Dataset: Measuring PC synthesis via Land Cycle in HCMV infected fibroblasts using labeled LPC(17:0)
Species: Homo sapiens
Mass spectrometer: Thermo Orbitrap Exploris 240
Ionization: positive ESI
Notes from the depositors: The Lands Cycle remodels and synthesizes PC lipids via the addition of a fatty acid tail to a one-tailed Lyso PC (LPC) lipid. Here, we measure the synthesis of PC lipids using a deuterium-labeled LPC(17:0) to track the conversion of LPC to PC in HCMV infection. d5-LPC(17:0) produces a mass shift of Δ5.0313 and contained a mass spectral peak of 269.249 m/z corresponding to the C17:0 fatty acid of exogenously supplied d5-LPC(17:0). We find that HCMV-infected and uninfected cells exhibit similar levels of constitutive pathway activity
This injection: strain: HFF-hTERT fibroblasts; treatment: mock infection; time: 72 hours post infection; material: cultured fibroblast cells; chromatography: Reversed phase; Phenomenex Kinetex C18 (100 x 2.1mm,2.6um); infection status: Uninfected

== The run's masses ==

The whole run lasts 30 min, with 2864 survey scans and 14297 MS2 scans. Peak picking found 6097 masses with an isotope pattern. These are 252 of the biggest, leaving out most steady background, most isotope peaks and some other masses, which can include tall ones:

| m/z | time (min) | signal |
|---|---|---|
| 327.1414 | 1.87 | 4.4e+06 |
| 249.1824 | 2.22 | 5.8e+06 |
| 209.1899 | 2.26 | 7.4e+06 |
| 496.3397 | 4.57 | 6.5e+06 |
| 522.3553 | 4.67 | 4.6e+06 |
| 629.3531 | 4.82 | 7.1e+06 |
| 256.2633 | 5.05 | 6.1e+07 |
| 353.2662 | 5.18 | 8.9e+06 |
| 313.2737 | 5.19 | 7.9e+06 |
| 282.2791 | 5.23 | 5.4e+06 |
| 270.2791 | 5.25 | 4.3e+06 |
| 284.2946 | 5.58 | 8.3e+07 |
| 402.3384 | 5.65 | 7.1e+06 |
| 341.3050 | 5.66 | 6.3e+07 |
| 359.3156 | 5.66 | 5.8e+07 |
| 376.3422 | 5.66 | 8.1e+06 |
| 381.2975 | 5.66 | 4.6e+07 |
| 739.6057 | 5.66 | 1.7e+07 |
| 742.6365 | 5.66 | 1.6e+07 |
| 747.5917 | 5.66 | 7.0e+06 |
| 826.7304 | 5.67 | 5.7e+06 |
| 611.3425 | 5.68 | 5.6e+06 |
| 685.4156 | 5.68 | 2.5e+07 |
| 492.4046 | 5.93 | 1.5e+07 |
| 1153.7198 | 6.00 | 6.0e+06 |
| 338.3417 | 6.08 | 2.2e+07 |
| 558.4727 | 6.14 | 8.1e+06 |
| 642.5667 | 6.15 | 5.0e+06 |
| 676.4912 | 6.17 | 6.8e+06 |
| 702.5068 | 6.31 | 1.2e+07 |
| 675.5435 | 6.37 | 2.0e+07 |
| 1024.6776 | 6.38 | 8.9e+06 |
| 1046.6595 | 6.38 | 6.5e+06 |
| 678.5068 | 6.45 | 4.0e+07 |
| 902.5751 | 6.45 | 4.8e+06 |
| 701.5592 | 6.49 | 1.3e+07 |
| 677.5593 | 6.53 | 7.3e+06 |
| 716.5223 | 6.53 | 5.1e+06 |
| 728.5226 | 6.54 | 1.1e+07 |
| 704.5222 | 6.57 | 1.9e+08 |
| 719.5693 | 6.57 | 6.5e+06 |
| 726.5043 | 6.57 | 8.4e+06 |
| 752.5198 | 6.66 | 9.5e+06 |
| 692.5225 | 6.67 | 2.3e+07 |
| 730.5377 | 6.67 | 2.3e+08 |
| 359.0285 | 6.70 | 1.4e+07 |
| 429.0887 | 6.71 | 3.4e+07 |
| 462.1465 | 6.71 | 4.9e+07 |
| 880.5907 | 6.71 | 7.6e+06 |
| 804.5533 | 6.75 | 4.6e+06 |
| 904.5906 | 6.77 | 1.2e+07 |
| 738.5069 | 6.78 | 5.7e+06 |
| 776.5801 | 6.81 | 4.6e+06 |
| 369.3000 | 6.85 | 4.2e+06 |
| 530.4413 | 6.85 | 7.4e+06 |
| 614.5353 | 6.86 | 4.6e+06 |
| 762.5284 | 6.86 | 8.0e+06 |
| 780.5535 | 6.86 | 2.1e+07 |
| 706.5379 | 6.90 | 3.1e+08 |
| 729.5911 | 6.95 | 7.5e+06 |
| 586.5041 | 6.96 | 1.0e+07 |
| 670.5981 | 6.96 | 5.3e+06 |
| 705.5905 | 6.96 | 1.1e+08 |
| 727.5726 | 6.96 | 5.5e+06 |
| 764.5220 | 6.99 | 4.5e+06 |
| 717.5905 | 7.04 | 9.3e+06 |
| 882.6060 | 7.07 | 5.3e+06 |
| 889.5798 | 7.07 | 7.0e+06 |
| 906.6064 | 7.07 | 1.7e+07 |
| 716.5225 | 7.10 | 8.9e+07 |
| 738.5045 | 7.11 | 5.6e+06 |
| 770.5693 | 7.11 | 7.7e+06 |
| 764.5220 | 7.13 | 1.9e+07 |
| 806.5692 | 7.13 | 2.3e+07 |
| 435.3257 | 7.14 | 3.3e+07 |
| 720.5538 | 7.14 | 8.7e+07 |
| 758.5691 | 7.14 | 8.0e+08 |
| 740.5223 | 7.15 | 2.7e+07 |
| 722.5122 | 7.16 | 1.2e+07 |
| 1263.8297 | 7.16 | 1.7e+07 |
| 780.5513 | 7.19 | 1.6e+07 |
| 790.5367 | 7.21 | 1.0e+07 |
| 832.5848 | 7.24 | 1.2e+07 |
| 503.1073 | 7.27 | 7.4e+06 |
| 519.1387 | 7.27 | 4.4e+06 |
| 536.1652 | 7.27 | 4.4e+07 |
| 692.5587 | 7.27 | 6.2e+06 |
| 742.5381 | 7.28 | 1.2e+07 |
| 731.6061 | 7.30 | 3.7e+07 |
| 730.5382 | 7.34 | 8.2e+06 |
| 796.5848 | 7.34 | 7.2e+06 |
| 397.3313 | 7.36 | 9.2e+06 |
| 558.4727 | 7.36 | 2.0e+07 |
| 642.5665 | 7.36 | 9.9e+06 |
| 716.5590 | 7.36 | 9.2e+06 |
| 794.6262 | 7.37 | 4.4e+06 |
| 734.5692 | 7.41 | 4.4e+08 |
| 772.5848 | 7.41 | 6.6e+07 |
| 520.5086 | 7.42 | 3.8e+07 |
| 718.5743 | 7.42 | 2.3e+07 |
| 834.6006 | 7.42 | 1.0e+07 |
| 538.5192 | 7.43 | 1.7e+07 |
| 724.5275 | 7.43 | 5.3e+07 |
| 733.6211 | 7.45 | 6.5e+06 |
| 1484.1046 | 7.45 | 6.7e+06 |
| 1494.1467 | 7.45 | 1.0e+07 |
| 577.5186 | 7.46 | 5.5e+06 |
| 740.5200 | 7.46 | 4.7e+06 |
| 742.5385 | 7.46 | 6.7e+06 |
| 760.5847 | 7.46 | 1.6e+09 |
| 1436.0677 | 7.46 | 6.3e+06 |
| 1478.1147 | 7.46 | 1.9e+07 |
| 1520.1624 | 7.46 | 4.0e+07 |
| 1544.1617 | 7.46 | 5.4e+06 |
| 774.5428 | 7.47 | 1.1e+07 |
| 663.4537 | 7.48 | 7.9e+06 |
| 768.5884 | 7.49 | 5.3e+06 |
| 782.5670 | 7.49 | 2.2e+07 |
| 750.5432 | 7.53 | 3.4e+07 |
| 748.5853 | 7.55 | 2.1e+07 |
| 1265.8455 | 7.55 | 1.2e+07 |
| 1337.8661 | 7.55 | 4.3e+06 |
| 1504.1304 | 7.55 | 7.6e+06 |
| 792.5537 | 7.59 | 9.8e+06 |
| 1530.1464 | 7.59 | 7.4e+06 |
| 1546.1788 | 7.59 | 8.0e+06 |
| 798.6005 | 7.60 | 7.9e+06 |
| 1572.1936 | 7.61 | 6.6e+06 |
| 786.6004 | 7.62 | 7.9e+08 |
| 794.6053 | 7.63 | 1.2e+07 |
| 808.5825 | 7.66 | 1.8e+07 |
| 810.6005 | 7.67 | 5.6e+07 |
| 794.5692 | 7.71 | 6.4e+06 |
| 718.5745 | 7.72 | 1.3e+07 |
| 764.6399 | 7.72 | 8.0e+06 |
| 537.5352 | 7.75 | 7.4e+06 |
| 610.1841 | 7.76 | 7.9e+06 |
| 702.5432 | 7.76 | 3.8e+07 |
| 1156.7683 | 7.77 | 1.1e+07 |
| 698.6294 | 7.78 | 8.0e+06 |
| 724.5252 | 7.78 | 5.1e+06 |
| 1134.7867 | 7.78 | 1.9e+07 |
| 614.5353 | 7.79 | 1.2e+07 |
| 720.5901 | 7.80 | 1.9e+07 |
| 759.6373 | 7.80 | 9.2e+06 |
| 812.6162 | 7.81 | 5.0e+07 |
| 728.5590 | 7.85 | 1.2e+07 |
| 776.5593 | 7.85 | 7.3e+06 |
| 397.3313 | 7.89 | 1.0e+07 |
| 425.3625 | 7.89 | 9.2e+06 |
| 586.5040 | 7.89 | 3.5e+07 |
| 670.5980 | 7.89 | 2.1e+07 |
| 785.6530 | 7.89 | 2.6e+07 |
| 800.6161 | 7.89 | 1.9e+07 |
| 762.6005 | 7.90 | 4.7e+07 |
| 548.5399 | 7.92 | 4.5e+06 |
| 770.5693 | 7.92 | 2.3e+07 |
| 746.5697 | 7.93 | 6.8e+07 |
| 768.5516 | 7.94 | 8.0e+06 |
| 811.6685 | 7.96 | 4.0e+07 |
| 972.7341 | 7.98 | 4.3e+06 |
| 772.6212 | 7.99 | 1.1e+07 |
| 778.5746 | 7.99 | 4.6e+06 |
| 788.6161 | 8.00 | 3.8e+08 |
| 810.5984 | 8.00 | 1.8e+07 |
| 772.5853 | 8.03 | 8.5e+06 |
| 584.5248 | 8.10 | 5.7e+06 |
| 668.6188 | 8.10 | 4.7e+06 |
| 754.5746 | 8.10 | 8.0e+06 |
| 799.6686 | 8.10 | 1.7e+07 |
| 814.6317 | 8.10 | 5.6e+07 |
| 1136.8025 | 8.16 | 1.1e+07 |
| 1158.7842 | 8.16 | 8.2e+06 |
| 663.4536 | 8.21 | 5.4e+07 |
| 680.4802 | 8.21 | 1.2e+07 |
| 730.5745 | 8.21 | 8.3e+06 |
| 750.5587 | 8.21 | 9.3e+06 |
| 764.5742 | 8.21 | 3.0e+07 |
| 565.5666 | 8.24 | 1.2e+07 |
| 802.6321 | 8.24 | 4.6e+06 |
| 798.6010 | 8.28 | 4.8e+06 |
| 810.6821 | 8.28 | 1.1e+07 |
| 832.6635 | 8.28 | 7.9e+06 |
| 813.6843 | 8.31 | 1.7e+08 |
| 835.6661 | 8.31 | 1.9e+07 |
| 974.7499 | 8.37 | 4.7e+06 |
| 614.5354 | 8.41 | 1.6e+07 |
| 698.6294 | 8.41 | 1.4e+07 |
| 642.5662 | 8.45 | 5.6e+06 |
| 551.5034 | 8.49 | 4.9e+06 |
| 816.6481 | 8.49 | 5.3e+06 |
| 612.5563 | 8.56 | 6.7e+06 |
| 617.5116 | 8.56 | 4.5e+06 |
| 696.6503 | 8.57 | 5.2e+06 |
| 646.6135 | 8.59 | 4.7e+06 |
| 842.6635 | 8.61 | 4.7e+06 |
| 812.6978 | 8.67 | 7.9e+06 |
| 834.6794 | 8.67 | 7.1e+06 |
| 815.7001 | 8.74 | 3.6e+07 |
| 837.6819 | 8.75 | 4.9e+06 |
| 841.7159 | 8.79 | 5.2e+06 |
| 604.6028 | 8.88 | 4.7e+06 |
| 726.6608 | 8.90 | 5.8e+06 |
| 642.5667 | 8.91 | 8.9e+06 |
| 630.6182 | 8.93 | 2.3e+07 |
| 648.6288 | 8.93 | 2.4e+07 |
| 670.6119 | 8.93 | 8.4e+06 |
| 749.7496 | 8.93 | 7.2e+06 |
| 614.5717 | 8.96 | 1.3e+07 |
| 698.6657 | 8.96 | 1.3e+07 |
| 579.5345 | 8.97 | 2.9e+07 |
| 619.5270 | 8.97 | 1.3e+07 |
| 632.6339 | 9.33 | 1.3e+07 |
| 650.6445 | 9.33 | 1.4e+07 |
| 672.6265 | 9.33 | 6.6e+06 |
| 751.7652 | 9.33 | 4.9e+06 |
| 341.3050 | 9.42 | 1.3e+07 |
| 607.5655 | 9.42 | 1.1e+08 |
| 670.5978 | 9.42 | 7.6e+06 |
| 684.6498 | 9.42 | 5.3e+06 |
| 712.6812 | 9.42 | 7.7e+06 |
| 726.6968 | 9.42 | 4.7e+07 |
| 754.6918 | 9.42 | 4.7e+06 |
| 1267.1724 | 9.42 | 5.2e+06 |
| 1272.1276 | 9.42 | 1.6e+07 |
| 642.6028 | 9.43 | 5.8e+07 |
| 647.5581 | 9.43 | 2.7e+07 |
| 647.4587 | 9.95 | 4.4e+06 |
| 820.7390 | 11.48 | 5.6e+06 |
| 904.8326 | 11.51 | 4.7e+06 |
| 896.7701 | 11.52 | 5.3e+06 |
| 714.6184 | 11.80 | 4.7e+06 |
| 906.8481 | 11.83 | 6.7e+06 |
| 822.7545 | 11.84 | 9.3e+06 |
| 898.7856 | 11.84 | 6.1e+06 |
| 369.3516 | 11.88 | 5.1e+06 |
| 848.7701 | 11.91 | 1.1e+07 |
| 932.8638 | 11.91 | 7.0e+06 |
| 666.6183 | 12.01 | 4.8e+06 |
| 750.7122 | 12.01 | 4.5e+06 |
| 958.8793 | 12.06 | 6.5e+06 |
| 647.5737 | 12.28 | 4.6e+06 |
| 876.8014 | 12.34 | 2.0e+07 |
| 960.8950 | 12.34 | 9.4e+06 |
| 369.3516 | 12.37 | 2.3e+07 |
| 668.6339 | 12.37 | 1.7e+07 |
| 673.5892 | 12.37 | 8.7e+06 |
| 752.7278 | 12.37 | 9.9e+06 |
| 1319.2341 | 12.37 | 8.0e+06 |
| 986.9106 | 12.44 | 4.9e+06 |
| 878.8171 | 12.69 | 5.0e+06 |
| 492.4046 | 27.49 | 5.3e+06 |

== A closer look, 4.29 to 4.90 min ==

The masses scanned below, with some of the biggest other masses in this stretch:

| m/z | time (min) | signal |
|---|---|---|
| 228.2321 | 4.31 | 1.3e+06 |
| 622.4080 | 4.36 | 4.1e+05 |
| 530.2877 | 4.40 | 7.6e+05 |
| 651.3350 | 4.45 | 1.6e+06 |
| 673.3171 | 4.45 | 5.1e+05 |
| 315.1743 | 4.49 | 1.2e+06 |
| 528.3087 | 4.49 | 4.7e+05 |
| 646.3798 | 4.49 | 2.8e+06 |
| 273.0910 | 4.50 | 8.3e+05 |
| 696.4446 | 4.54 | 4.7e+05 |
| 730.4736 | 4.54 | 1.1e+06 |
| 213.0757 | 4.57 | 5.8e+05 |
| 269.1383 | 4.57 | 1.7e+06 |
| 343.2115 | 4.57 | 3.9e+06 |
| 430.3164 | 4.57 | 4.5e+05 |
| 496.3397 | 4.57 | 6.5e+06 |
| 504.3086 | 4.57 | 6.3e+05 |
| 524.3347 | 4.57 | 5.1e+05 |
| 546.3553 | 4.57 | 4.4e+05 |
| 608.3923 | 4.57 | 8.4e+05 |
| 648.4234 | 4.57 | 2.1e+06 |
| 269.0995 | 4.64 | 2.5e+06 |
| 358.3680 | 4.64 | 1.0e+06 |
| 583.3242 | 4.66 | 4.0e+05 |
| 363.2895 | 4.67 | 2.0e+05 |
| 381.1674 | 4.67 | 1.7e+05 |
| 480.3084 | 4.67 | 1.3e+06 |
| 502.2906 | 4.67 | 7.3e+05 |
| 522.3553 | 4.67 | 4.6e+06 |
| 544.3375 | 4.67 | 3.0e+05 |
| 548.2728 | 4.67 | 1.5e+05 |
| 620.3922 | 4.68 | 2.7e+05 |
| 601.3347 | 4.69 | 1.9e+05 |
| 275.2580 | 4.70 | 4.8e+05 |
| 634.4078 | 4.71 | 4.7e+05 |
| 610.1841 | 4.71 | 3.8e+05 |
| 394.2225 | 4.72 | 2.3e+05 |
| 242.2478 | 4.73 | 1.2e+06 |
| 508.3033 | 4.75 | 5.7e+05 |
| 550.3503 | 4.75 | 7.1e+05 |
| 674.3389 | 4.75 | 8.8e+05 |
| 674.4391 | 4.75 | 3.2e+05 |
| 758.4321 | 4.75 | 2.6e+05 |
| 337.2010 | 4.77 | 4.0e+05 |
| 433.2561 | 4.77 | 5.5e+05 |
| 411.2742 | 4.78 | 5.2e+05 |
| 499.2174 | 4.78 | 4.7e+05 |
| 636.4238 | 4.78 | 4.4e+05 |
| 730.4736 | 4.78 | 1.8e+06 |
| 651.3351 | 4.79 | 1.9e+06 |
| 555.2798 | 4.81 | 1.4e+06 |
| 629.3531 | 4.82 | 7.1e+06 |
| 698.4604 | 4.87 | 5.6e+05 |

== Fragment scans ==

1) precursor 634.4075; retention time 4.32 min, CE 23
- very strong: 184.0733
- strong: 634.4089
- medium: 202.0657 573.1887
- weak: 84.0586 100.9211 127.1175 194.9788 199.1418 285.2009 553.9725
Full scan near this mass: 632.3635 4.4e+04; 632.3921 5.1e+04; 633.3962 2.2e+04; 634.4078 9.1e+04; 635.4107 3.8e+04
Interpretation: Tentative composition C32H61NO9P+.
Fragment ions: 634.4089: C32H61NO9P+ precursor; 202.0657: C15H8N+; 184.0733: C5H15NO4P+

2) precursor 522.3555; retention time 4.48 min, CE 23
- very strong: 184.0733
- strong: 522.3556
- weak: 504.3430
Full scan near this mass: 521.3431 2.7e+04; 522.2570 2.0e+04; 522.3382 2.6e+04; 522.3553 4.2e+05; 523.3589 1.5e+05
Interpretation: The ion is C26H53NO7P+. Class: Glycerophospholipids.
Fragment ions: 522.3556: C26H53NO7P+ precursor; 184.0733: C5H15NO4P+

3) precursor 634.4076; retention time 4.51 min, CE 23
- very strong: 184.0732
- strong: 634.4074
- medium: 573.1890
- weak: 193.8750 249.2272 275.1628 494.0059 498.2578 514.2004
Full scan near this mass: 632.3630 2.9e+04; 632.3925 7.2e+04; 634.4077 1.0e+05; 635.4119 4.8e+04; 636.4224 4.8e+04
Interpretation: Tentatively the lipid PC 24:2;O (C32H60NO9P, [M+H]+).
Fragment ions: 634.4074: C32H61NO9P+ precursor; 184.0732: C5H15NO4P+

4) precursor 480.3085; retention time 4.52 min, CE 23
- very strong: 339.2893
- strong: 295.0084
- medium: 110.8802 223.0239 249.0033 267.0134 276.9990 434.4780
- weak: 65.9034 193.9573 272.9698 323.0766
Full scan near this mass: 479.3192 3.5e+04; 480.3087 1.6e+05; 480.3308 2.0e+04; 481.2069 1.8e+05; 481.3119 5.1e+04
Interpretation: Level 3: LPE 18:1 | C23H46NO7P | [M+H]+.
Fragment ions: 339.2893: C21H39O3+

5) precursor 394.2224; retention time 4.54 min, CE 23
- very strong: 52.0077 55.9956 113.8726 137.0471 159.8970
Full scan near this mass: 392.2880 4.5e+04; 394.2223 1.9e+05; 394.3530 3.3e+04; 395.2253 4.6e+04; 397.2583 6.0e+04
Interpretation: Tentative composition C21H32NO6+. A better scan would help confirm this. Some main peaks are unassigned, so the spectrum may be mixed.

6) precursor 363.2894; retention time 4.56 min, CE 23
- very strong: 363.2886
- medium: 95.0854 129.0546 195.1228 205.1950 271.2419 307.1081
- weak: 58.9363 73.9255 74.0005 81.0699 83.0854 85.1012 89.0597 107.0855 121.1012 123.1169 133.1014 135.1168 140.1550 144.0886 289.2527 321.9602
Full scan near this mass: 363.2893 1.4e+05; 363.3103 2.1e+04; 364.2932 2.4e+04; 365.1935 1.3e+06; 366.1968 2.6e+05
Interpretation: Tentative composition C23H39O3+. A better scan would help confirm this.
Fragment ions: 363.2886: C23H39O3+ precursor; 289.2527: C20H33O+; 271.2419: C20H31+; 205.1950: C15H25+; 135.1168: C10H15+; 133.1014: C10H13+; 129.0546: C6H9O3+; 123.1169: C9H15+; 121.1012: C9H13+; 107.0855: C8H11+; 95.0854: C7H11+; 85.1012: C6H13+; 83.0854: C6H11+; 81.0699: C6H9+
Structure candidates for C23H38O3 [M+H]+, most likely first: CC1(C2CCC3C4CCC5CC(O)CCC5(C)C4CCC32C)OCCO1, p=0.11; not listed, p=0.89

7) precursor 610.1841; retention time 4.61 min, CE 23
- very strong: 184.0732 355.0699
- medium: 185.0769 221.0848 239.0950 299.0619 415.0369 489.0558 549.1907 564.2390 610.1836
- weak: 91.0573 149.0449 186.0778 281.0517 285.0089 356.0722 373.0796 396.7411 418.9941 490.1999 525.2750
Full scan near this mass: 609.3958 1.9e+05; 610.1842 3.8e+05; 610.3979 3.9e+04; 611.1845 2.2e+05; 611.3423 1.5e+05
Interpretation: Reads as siloxane background ion.

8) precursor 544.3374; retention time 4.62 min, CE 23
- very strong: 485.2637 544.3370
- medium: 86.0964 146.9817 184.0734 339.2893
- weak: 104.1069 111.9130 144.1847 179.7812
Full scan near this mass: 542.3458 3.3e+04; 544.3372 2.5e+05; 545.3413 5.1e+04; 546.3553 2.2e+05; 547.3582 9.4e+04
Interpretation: C26H52NNaO7P+; most likely C26H52NO7P as [M+Na]+. No structure assigned. Class: Glycerophospholipids.
Fragment ions: 544.3370: C26H52NNaO7P+ precursor; 485.2637: C23H43NaO7P+; 339.2893: C21H39O3+; 146.9817: C2H5NaO4P+; 104.1069: C5H14NO+; 86.0964: C5H12N+

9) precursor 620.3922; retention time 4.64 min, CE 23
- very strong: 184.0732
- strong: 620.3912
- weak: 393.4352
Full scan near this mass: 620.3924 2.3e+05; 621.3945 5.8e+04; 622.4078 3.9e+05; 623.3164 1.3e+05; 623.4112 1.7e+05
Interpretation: Tentative composition C31H59NO9P+.
Fragment ions: 620.3912: C31H59NO9P+ precursor; 184.0732: C5H15NO4P+

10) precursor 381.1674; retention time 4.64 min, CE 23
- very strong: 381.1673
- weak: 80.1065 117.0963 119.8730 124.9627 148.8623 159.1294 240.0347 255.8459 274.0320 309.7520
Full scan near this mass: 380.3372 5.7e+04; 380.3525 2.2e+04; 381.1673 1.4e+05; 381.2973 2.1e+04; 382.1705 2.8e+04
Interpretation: Tentative composition C21H26NaO5+. Another ion of the same compound would help confirm this.

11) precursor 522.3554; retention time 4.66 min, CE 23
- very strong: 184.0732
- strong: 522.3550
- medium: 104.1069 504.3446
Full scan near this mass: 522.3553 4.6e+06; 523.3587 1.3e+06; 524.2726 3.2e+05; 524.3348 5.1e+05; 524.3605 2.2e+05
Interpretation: Appears at about the same time as scan 8, and together they fit one molecule, C26H52NO7P, as [M+Na]+ there and [M+H]+ here. The ion is then C26H53NO7P+.
Fragment ions: 522.3550: C26H53NO7P+ precursor; 504.3446: C26H51NO6P+; 184.0732: C5H15NO4P+; 104.1069: C5H14NO+

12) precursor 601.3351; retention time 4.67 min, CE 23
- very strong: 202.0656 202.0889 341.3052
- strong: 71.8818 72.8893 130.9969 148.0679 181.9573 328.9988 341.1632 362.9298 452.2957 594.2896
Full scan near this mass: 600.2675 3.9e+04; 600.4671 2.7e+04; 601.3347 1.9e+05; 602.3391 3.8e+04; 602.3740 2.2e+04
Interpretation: Tentative composition C27H54O12P+. A better scan would help confirm this.

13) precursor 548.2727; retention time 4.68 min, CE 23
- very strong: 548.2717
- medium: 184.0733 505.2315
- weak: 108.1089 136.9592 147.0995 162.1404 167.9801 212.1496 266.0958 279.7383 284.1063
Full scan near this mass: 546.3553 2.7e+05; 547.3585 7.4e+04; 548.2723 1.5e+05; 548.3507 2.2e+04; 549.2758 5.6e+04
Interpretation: The ion is C27H44NNaO7P+. Class: Glycerophospholipids. A better scan would help confirm this.
Fragment ions: 548.2717: C27H44NNaO7P+ precursor; 505.2315: C25H39NaO7P+; 284.1063: C20H14NO+; 266.0958: C20H12N+

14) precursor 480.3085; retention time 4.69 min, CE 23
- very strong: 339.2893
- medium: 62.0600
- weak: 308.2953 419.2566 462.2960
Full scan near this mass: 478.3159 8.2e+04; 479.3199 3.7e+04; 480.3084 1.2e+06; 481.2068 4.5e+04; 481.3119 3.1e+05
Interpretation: Level 3: LPE 18:1 | C23H46NO7P | [M+H]+. Double-bond position and branching are not determined.
Fragment ions: 339.2893: C21H39O3+; 62.0600: C2H8NO+

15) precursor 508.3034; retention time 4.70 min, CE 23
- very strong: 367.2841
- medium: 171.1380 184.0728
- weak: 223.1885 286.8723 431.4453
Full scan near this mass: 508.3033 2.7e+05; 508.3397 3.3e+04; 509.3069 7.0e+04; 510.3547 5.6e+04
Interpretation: The ion is C24H47NO8P+. Class: Glycerophospholipids.
Fragment ions: 367.2841: C22H39O4+; 184.0728: C5H15NO4P+; 171.1380: C10H19O2+

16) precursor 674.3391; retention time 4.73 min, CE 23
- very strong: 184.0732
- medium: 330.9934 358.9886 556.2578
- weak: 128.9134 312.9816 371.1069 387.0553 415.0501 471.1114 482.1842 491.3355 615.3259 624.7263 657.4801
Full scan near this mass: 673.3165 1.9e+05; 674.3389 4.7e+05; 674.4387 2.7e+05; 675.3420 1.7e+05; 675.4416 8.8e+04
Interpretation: Formula C33H46F2N7O4P ([M+H]+), rings plus double bonds: 14. No structure assigned.
Fragment ions: 556.2578: C27H36FN7O3P+

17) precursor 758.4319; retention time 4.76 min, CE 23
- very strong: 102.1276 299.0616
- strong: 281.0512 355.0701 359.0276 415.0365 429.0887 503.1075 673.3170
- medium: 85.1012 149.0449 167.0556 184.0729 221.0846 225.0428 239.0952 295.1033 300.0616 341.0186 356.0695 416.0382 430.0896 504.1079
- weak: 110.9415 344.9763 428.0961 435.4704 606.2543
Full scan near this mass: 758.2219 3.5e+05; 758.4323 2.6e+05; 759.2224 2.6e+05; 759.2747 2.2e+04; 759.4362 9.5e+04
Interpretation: No annotation. The spectrum may be mixed.

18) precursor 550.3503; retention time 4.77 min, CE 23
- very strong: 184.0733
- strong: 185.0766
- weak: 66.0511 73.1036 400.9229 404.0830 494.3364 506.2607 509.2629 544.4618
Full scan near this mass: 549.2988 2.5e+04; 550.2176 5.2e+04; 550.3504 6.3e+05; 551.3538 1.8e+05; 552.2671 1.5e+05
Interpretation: The ion is C27H53NO8P+. Class: Glycerophospholipids.
Fragment ions: 184.0733: C5H15NO4P+

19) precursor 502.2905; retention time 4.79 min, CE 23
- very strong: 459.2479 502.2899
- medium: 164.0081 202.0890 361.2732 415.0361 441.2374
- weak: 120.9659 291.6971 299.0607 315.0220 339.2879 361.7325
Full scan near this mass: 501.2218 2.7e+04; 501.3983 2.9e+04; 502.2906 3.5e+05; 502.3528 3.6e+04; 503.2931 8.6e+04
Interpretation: This mass peaks at the same time as that of scan 4, and the two masses fit one molecule, C23H46NO7P, as [M+H]+ there and [M+Na]+ here. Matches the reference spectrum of LPE 18:1: C23H46NO7P, ion [M+Na]+. Belongs to lysophosphatidylethanolamine.
Fragment ions: 502.2899: C23H46NNaO7P+ precursor; 459.2479: C21H41NaO7P+; 441.2374: C21H39NaO6P+; 164.0081: C2H8NNaO4P+

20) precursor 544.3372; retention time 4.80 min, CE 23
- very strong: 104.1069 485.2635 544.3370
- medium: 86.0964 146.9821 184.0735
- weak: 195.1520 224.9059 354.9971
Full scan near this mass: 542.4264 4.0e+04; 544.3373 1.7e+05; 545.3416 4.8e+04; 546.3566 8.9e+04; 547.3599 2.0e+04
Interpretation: C26H52NNaO7P+; most likely C26H52NO7P as [M+Na]+. No structure assigned. Class: Glycerophospholipids.
Fragment ions: 544.3370: C26H52NNaO7P+ precursor; 485.2635: C23H43NaO7P+; 146.9821: C2H5NaO4P+; 104.1069: C5H14NO+; 86.0964: C5H12N+

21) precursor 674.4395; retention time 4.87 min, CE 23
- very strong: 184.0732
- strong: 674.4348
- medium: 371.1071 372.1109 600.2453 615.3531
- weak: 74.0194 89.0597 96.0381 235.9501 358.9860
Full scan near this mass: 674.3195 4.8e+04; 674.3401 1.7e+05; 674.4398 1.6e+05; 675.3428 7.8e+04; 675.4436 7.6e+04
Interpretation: Tentatively the lipid PS 29:1 (C35H66NO10P, [M+H-H2O]+). A better scan would help confirm this. The spectrum may be mixed.
Fragment ions: 674.4348: C35H65NO9P+ precursor; 184.0732: C5H15NO4P+

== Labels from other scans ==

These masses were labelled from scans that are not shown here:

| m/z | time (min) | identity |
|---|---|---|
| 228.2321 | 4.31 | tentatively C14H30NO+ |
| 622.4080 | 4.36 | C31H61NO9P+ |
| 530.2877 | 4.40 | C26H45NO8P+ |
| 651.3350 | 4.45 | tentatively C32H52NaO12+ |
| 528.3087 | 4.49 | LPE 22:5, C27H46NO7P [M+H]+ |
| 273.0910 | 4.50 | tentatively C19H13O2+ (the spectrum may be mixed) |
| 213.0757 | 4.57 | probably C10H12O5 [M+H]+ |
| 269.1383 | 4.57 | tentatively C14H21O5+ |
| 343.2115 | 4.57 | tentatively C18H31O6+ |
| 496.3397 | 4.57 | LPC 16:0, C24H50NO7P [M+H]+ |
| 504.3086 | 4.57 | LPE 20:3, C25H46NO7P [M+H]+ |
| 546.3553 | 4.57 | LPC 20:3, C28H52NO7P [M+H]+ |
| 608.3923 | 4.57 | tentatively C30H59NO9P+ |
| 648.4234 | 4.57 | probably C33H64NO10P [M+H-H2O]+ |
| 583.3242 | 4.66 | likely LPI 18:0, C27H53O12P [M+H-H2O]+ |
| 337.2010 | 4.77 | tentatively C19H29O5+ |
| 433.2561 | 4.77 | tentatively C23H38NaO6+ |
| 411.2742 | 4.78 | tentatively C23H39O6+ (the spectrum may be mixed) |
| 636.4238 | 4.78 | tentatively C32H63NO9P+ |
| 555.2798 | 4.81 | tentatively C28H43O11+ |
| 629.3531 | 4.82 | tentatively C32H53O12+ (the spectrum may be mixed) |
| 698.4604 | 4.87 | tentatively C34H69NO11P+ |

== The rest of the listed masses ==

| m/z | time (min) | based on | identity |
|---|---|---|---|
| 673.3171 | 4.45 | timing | probably [M+2Na-H]+ of the molecule that gives 651.3350 (tentatively C32H52O12) |
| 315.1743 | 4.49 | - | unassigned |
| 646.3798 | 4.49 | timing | probably [M+NH4]+ of the molecule that gives 651.3350 (tentatively C32H52O12) |
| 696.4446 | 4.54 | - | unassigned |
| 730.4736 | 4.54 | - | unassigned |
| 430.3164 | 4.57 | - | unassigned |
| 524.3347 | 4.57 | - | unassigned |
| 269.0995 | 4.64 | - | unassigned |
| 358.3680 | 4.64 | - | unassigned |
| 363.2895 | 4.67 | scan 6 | tentatively C23H39O3+ |
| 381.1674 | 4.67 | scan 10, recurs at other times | tentatively C21H26NaO5+ (perhaps background, or a peak's tail) |
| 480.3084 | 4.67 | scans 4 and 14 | LPE 18:1, C23H46NO7P [M+H]+ |
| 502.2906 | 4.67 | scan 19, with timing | probably [M+Na]+ of the molecule that gives 480.3084 (LPE 18:1) |
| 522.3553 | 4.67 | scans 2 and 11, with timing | probably [M+H]+ of the molecule that gives 544.3375 (C26H52NO7P) |
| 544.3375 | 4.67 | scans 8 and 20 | probably C26H52NO7P [M+Na]+ |
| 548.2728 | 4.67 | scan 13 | probably C27H44NNaO7P+ |
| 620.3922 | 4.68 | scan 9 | tentatively C31H59NO9P+ |
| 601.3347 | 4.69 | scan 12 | tentatively C27H54O12P+ |
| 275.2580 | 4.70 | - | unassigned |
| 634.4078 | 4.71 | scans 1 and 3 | tentatively PC 24:2;O, C32H60NO9P [M+H]+ |
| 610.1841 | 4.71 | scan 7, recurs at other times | probably a siloxane background ion (perhaps background, or a peak's tail) |
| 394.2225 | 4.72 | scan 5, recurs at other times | tentatively C21H32NO6+ (the spectrum may be mixed) (perhaps background, or a peak's tail) |
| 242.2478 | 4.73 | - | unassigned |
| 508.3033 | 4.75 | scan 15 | C24H47NO8P+ |
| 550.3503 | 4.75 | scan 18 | C27H53NO8P+ |
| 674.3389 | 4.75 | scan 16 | probably C33H46F2N7O4P [M+H]+ |
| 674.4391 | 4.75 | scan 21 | tentatively PS 29:1, C35H66NO10P [M+H-H2O]+ (the spectrum may be mixed) |
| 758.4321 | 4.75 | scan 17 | unassigned |
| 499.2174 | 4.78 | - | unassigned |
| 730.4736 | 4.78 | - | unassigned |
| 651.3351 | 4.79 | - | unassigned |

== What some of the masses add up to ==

- At 4.45 min, 3 masses probably come from one molecule, C32H52O12: 651.3350 [M+Na]+, 646.3798 [M+NH4]+ and 673.3171 [M+2Na-H]+.
- At 4.67 min, 2 masses probably come from one molecule, LPE 18:1 (C23H46NO7P): 480.3084 [M+H]+ and 502.2906 [M+Na]+.
- At 4.67 min, 2 masses probably come from one molecule, C26H52NO7P: 544.3375 [M+Na]+ and 522.3553 [M+H]+.